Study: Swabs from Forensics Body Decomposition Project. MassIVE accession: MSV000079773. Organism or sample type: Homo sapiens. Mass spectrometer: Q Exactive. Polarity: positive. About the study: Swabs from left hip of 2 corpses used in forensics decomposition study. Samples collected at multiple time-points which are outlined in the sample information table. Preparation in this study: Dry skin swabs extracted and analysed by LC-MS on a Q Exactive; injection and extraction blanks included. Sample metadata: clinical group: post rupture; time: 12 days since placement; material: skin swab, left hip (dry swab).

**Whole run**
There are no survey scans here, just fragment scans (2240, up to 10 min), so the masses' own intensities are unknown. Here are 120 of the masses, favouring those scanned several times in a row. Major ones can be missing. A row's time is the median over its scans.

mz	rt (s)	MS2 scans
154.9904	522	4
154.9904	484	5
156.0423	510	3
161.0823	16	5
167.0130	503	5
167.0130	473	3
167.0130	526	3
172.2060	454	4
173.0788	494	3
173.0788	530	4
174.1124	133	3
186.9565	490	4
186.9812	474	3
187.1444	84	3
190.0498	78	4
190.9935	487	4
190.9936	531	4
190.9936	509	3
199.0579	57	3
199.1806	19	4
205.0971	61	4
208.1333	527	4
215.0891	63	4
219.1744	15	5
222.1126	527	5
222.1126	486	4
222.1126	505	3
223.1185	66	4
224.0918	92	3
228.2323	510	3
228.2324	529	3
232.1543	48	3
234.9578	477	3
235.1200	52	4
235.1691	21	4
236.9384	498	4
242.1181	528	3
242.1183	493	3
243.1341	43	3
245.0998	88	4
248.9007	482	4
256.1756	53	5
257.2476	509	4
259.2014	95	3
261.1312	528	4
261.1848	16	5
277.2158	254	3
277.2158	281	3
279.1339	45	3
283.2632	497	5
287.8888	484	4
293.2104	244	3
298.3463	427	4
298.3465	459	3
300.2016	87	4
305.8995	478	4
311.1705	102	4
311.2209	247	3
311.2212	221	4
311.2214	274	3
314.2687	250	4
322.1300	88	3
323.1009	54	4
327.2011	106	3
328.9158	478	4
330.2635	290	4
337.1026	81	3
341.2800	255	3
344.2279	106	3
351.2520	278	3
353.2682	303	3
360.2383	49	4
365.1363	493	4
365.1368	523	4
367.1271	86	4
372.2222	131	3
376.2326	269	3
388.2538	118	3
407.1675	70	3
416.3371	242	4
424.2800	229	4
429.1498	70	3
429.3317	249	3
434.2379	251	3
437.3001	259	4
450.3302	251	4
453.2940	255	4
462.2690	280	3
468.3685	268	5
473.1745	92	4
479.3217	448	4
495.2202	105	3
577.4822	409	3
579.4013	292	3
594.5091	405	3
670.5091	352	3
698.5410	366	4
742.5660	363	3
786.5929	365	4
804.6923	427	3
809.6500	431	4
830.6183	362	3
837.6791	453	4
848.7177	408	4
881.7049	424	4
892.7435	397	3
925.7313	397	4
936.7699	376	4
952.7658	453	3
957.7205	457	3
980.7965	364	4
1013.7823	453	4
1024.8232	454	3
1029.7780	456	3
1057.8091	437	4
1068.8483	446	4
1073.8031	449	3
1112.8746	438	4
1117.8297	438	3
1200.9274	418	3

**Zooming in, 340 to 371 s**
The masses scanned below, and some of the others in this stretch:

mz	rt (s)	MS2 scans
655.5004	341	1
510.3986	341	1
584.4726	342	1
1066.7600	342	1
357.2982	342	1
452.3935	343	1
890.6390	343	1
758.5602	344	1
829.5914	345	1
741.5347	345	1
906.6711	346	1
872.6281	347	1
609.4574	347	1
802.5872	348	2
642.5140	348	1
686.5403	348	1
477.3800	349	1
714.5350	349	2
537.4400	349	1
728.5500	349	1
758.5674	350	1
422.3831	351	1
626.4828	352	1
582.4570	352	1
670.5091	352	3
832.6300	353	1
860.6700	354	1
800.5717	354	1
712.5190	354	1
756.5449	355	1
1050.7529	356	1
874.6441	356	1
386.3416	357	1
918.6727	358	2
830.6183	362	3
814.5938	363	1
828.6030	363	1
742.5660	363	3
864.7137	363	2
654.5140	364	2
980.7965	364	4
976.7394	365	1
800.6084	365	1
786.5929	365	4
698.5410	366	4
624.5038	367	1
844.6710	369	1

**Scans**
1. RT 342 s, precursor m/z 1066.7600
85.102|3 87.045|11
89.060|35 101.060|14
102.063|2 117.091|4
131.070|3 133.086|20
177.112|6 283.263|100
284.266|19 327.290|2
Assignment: Fragments with one fitting formula: 89.060 C4H9O2+, 87.045 C4H7O2+.

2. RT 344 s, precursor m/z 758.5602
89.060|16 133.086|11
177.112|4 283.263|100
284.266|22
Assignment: Likely CCCCCCCCCCCCCCCC(=O)OCCOCCOCCOCCOCCOCCOCCOCCOCCOCCOCCO or a close isomer (C38H76O13, [M+NH4]+). (p = 0.72). Class: Fatty Acyls.
Peaks:
89.060 C4H9O2+
283.263 C18H35O2+

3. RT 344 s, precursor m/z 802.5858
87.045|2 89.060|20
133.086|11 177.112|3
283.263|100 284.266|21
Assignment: Likely CCCCCCCCCCCCCCCC(=O)OCCOCCOCCOCCOCCOCCOCCOCCOCCOCCOCCOCCO or a close isomer (C40H80O14, [M+NH4]+). (p = 0.72).
Peaks:
89.060 C4H9O2+
283.263 C18H35O2+

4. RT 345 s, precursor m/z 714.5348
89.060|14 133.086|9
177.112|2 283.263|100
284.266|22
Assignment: Likely CCCCCCCCCCCCCCCC(=O)OCCOCCOCCOCCOCCOCCOCCOCCOCCOCCO or a close isomer (C36H72O12, [M+NH4]+). (p = 0.74). Class: Fatty Acyls.
Peaks:
89.060 C4H9O2+
283.263 C18H35O2+

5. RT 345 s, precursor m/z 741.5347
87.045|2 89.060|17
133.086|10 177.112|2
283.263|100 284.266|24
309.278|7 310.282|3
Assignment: Appears at about the same time as scan 2, and together they fit one molecule, C38H76O13, as [M+NH4]+ there and [M+H]+ here. Likely CCCCCCCCCCCCCCCC(=O)OCCOCCOCCOCCOCCOCCOCCOCCOCCOCCOCCO or a close isomer (C38H76O13, [M+H]+). (p = 0.74).
Peaks:
89.060 C4H9O2+
283.263 C18H35O2+
309.278 C20H37O2+

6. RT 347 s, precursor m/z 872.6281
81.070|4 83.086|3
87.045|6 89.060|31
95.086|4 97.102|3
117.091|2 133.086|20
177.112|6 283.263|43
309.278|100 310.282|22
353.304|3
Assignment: Ion C44H90NO15+, likely [M+NH4]+ of C44H86O15; structure open. (p = 0.89).
Peaks:
87.045 C4H7O2+
89.060 C4H9O2+
177.112 C8H17O4+
283.263 C18H35O2+
309.278 C20H37O2+
Possible structures for C44H86O15 [M+NH4]+ (probability):
CCCCCCCCC=CCCCCCCCC(=O)OCCOCCOCCOCCOCCOCCOCCOCCOCCOCCOCCOCCOCCO (in silico) 0.20
not listed 0.80

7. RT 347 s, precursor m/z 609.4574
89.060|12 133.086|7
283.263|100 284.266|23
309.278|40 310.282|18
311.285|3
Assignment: [M+H]+ of C32H64O10; a weak lead is CCCCCCCCCCCCCCCC(=O)OCCOCCOCCOCCOCCOCCOCCOCCO or something close to it. A better scan would help confirm this. (p = 0.68).
Peaks:
89.060 C4H9O2+
283.263 C18H35O2+
309.278 C20H37O2+

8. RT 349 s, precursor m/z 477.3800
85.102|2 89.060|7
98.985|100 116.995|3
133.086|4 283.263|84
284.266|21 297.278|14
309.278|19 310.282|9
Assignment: Composition C26H53O7+; not identified further. Some main peaks are unassigned, so the spectrum may be mixed.

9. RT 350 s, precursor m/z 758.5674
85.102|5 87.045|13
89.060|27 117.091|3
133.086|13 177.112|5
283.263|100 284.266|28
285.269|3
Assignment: [M+NH4]+ of C38H76O13; a weak lead is CCCCCCCCCCCCCCCC(=O)OCCOCCOCCOCCOCCOCCOCCOCCOCCOCCOCCO or something close to it. (p = 0.67).
Peaks:
85.102 C6H13+
87.045 C4H7O2+
89.060 C4H9O2+
177.112 C8H17O4+
283.263 C18H35O2+

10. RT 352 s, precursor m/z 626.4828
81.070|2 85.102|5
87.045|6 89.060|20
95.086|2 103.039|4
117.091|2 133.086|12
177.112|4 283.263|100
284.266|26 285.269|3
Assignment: Elutes with scan 7, and the two masses fit one molecule, C32H64O10, as [M+H]+ there and [M+NH4]+ here. Likely CCCCCCCCCCCCCCCC(=O)OCCOCCOCCOCCOCCOCCOCCOCCO or a close isomer (C32H64O10, [M+NH4]+). (p = 0.78). Class: Fatty Acyls.
Peaks:
85.102 C6H13+
87.045 C4H7O2+
89.060 C4H9O2+
283.263 C18H35O2+

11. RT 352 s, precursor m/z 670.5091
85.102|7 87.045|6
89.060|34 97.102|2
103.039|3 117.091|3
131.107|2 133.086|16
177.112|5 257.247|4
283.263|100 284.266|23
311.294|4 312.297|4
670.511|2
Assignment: [M+NH4]+ of C34H68O11; a weak lead is CCCCCCCCCCCCCCCC(=O)OCCOCCOCCOCCOCCOCCOCCOCCOCCO or something close to it. (p = 0.69). Class: Fatty Acyls.
Peaks:
85.102 C6H13+
87.045 C4H7O2+
89.060 C4H9O2+
177.112 C8H17O4+
257.247 C16H33O2+
283.263 C18H35O2+
311.294 C20H39O2+
670.511 C34H72NO11+ precursor

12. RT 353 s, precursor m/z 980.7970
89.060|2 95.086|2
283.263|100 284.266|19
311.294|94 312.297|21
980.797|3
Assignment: [M+NH4]+ of C54H106O13; a weak lead is CCCCCCCCCCCCCCCCCC(=O)OCCOCCOCCOCCOCCOCCOCCOCCOCCOCCOC(=O)CCCCCCCCCCCCCCC or something close to it. (p = 0.60). Class: Glycerolipids.
Peaks:
283.263 C18H35O2+
311.294 C20H39O2+
980.797 C54H110NO13+ precursor

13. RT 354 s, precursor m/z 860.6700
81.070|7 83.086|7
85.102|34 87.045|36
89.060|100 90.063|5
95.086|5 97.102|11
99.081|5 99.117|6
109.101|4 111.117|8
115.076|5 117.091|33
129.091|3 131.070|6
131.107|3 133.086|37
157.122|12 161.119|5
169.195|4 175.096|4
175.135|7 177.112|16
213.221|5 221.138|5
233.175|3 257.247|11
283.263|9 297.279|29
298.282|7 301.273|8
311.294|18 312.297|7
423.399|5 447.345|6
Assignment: [M+NH4]+ of C44H90O14; a weak lead is CCCCCCCCCCCCCCCCCCOCCOCCOCCOCCOCCOCCOCCOCCOCCOCCOCCOCCOCCO or something close to it. (p = 0.52). Class: Organooxygen compounds.
Peaks:
81.070 C6H9+
83.086 C6H11+
85.102 C6H13+
87.045 C4H7O2+
89.060 C4H9O2+
95.086 C7H11+
97.102 C7H13+
99.081 C6H11O+
99.117 C7H15+
111.117 C8H15+
115.076 C6H11O2+
117.091 C6H13O2+
131.070 C6H11O3+
157.122 C9H17O2+
169.195 C12H25+
177.112 C8H17O4+
213.221 C14H29O+
221.138 C10H21O5+
257.247 C16H33O2+
283.263 C18H35O2+
297.279 C19H37O2+
301.273 C18H37O3+
311.294 C20H39O2+
423.399 C31H51+
447.345 C28H47O4+

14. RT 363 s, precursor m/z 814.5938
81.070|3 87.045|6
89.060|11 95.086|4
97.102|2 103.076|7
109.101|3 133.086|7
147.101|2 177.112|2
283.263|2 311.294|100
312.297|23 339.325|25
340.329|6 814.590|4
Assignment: Best ion formula, uncertain: C42H85O14+. The selected precursor is its M+1 isotope peak. (p = 0.66)

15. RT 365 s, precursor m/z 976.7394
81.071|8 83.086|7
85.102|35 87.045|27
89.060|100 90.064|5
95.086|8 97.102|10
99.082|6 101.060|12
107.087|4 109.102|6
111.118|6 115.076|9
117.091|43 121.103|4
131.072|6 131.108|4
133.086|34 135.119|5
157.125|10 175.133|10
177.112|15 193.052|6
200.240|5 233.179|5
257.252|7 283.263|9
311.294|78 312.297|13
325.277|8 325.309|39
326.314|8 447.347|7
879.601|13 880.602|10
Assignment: Fragments with one fitting formula: 101.060 C5H9O2+, 97.102 C7H13+, 95.086 C7H11+, 89.060 C4H9O2+, 87.045 C4H7O2+, 85.102 C6H13+, 83.086 C6H11+, 81.071 C6H9+.

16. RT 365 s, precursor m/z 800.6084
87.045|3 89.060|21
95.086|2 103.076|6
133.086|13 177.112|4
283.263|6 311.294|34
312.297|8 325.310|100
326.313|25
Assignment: Ion C41H86NO13+, likely [M+NH4]+ of C41H82O13; structure open. (p = 0.87).
Peaks:
89.060 C4H9O2+
103.076 C5H11O2+
283.263 C18H35O2+
311.294 C20H39O2+
325.310 C21H41O2+

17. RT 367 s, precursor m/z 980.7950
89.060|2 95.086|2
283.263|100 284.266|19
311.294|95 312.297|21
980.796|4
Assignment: [M+NH4]+ of C54H106O13; a weak lead is CCCCCCCCCCCCCCCCCC(=O)OCCOCCOCCOCCOCCOCCOCCOCCOCCOCCOC(=O)CCCCCCCCCCCCCCC or something close to it. (p = 0.60). Class: Glycerolipids.
Peaks:
283.263 C18H35O2+
311.294 C20H39O2+
980.796 C54H110NO13+ precursor

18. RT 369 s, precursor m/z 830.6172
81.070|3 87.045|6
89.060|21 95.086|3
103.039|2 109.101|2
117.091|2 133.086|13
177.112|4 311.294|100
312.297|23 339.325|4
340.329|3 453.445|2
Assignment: Likely CCCCCCCCCCCCCCCCCC(=O)OCCOCCOCCOCCOCCOCCOCCOCCOCCOCCOCCOCCO or a close isomer (C42H84O14, [M+NH4]+). (p = 0.72). Class: Fatty Acyls.
Peaks:
87.045 C4H7O2+
89.060 C4H9O2+
177.112 C8H17O4+
311.294 C20H39O2+

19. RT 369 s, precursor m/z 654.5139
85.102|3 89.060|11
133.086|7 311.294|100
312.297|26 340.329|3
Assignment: Likely CCCCCCCCCCCCCCCCCC(=O)OCCOCCOCCOCCOCCOCCOCCOCCO or a close isomer (C34H68O10, [M+NH4]+). (p = 0.74). Class: Fatty Acyls.
Peaks:
311.294 C20H39O2+

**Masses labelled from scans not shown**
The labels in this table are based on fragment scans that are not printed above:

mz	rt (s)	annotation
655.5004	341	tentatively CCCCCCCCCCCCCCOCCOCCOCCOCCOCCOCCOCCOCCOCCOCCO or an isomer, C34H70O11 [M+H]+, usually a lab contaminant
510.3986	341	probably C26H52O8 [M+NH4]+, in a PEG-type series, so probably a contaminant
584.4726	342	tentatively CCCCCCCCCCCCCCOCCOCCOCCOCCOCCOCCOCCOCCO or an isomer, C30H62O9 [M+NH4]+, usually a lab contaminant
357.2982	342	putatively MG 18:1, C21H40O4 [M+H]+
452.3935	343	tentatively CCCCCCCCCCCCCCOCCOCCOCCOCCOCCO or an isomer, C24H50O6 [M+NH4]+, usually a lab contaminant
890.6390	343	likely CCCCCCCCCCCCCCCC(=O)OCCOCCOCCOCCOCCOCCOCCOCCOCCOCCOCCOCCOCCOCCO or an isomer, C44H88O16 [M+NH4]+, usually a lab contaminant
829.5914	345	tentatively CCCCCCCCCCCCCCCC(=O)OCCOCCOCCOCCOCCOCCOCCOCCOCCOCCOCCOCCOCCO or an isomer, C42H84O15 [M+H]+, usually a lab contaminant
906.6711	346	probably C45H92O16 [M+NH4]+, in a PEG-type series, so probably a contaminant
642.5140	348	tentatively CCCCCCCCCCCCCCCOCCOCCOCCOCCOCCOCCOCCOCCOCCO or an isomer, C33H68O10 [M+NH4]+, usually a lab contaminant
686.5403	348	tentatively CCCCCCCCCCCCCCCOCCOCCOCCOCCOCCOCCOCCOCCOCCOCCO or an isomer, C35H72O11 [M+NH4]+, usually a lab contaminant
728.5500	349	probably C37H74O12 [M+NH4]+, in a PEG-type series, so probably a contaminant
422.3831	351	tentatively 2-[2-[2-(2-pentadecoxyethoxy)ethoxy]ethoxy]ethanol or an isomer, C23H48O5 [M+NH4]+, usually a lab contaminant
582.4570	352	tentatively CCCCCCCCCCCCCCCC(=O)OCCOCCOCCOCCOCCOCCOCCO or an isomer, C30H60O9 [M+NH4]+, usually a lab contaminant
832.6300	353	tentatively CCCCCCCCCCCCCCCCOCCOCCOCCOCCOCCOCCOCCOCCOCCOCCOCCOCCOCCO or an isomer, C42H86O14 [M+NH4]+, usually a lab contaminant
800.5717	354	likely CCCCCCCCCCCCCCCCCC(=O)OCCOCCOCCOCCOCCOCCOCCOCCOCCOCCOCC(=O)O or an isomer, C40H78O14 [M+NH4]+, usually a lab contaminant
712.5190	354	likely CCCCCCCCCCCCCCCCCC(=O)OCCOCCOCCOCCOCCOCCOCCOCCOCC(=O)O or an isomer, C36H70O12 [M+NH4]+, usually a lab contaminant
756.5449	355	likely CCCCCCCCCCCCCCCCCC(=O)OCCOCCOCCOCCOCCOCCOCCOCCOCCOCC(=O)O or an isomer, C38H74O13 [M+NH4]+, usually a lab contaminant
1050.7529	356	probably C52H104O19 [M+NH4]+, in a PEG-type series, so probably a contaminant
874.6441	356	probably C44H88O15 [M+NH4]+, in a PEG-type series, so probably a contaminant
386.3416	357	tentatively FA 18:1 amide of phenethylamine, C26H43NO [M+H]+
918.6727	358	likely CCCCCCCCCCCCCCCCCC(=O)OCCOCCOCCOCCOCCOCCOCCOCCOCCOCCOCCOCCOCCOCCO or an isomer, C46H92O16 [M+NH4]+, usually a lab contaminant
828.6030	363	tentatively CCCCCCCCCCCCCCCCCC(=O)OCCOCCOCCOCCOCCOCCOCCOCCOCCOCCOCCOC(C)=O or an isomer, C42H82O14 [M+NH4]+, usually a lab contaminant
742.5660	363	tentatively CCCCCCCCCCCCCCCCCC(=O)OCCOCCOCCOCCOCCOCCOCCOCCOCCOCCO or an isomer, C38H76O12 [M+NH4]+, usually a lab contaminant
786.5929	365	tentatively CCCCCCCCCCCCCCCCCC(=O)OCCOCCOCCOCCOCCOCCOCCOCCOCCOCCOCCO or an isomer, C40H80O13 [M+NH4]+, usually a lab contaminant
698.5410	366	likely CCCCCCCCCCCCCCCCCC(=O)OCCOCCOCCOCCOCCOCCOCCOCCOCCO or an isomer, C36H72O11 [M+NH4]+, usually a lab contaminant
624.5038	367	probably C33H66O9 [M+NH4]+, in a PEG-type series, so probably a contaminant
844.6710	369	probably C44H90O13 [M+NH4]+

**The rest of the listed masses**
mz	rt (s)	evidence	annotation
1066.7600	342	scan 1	not assigned
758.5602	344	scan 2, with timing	probably [M+NH4]+ of the molecule that gives 741.5347 (C38H76O13), usually a lab contaminant
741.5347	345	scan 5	likely CCCCCCCCCCCCCCCC(=O)OCCOCCOCCOCCOCCOCCOCCOCCOCCOCCOCCO or an isomer, C38H76O13 [M+H]+, usually a lab contaminant
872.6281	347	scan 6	probably C44H86O15 [M+NH4]+
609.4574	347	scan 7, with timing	probably [M+H]+ of the molecule that gives 626.4828 (C32H64O10), usually a lab contaminant
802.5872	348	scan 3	likely CCCCCCCCCCCCCCCC(=O)OCCOCCOCCOCCOCCOCCOCCOCCOCCOCCOCCOCCO or an isomer, C40H80O14 [M+NH4]+, usually a lab contaminant
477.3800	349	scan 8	probably C26H53O7+ (the spectrum may be mixed)
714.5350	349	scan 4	likely CCCCCCCCCCCCCCCC(=O)OCCOCCOCCOCCOCCOCCOCCOCCOCCOCCO or an isomer, C36H72O12 [M+NH4]+, usually a lab contaminant
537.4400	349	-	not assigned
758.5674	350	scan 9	tentatively CCCCCCCCCCCCCCCC(=O)OCCOCCOCCOCCOCCOCCOCCOCCOCCOCCOCCO or an isomer, C38H76O13 [M+NH4]+, usually a lab contaminant
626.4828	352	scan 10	likely CCCCCCCCCCCCCCCC(=O)OCCOCCOCCOCCOCCOCCOCCOCCO or an isomer, C32H64O10 [M+NH4]+, usually a lab contaminant
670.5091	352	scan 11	tentatively CCCCCCCCCCCCCCCC(=O)OCCOCCOCCOCCOCCOCCOCCOCCOCCO or an isomer, C34H68O11 [M+NH4]+, usually a lab contaminant
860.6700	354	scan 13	tentatively CCCCCCCCCCCCCCCCCCOCCOCCOCCOCCOCCOCCOCCOCCOCCOCCOCCOCCOCCO or an isomer, C44H90O14 [M+NH4]+, usually a lab contaminant
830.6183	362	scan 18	likely CCCCCCCCCCCCCCCCCC(=O)OCCOCCOCCOCCOCCOCCOCCOCCOCCOCCOCCOCCO or an isomer, C42H84O14 [M+NH4]+, usually a lab contaminant
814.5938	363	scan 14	perhaps an isotope peak of C42H85O14+
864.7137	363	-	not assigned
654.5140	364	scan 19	likely CCCCCCCCCCCCCCCCCC(=O)OCCOCCOCCOCCOCCOCCOCCOCCO or an isomer, C34H68O10 [M+NH4]+, usually a lab contaminant
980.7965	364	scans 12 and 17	tentatively CCCCCCCCCCCCCCCCCC(=O)OCCOCCOCCOCCOCCOCCOCCOCCOCCOCCOC(=O)CCCCCCCCCCCCCCC or an isomer, C54H106O13 [M+NH4]+, usually a lab contaminant
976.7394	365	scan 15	not assigned
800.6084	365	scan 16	probably C41H82O13 [M+NH4]+, in a PEG-type series, so probably a contaminant

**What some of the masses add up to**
- At 345 s, 2 masses probably come from one molecule, likely CCCCCCCCCCCCCCCC(=O)OCCOCCOCCOCCOCCOCCOCCOCCOCCOCCOCCO or an isomer (C38H76O13), usually a lab contaminant: 741.5347 [M+H]+ and 758.5602 [M+NH4]+.
- At 352 s, 2 masses probably come from one molecule, likely CCCCCCCCCCCCCCCC(=O)OCCOCCOCCOCCOCCOCCOCCOCCO or an isomer (C32H64O10), usually a lab contaminant: 626.4828 [M+NH4]+ and 609.4574 [M+H]+.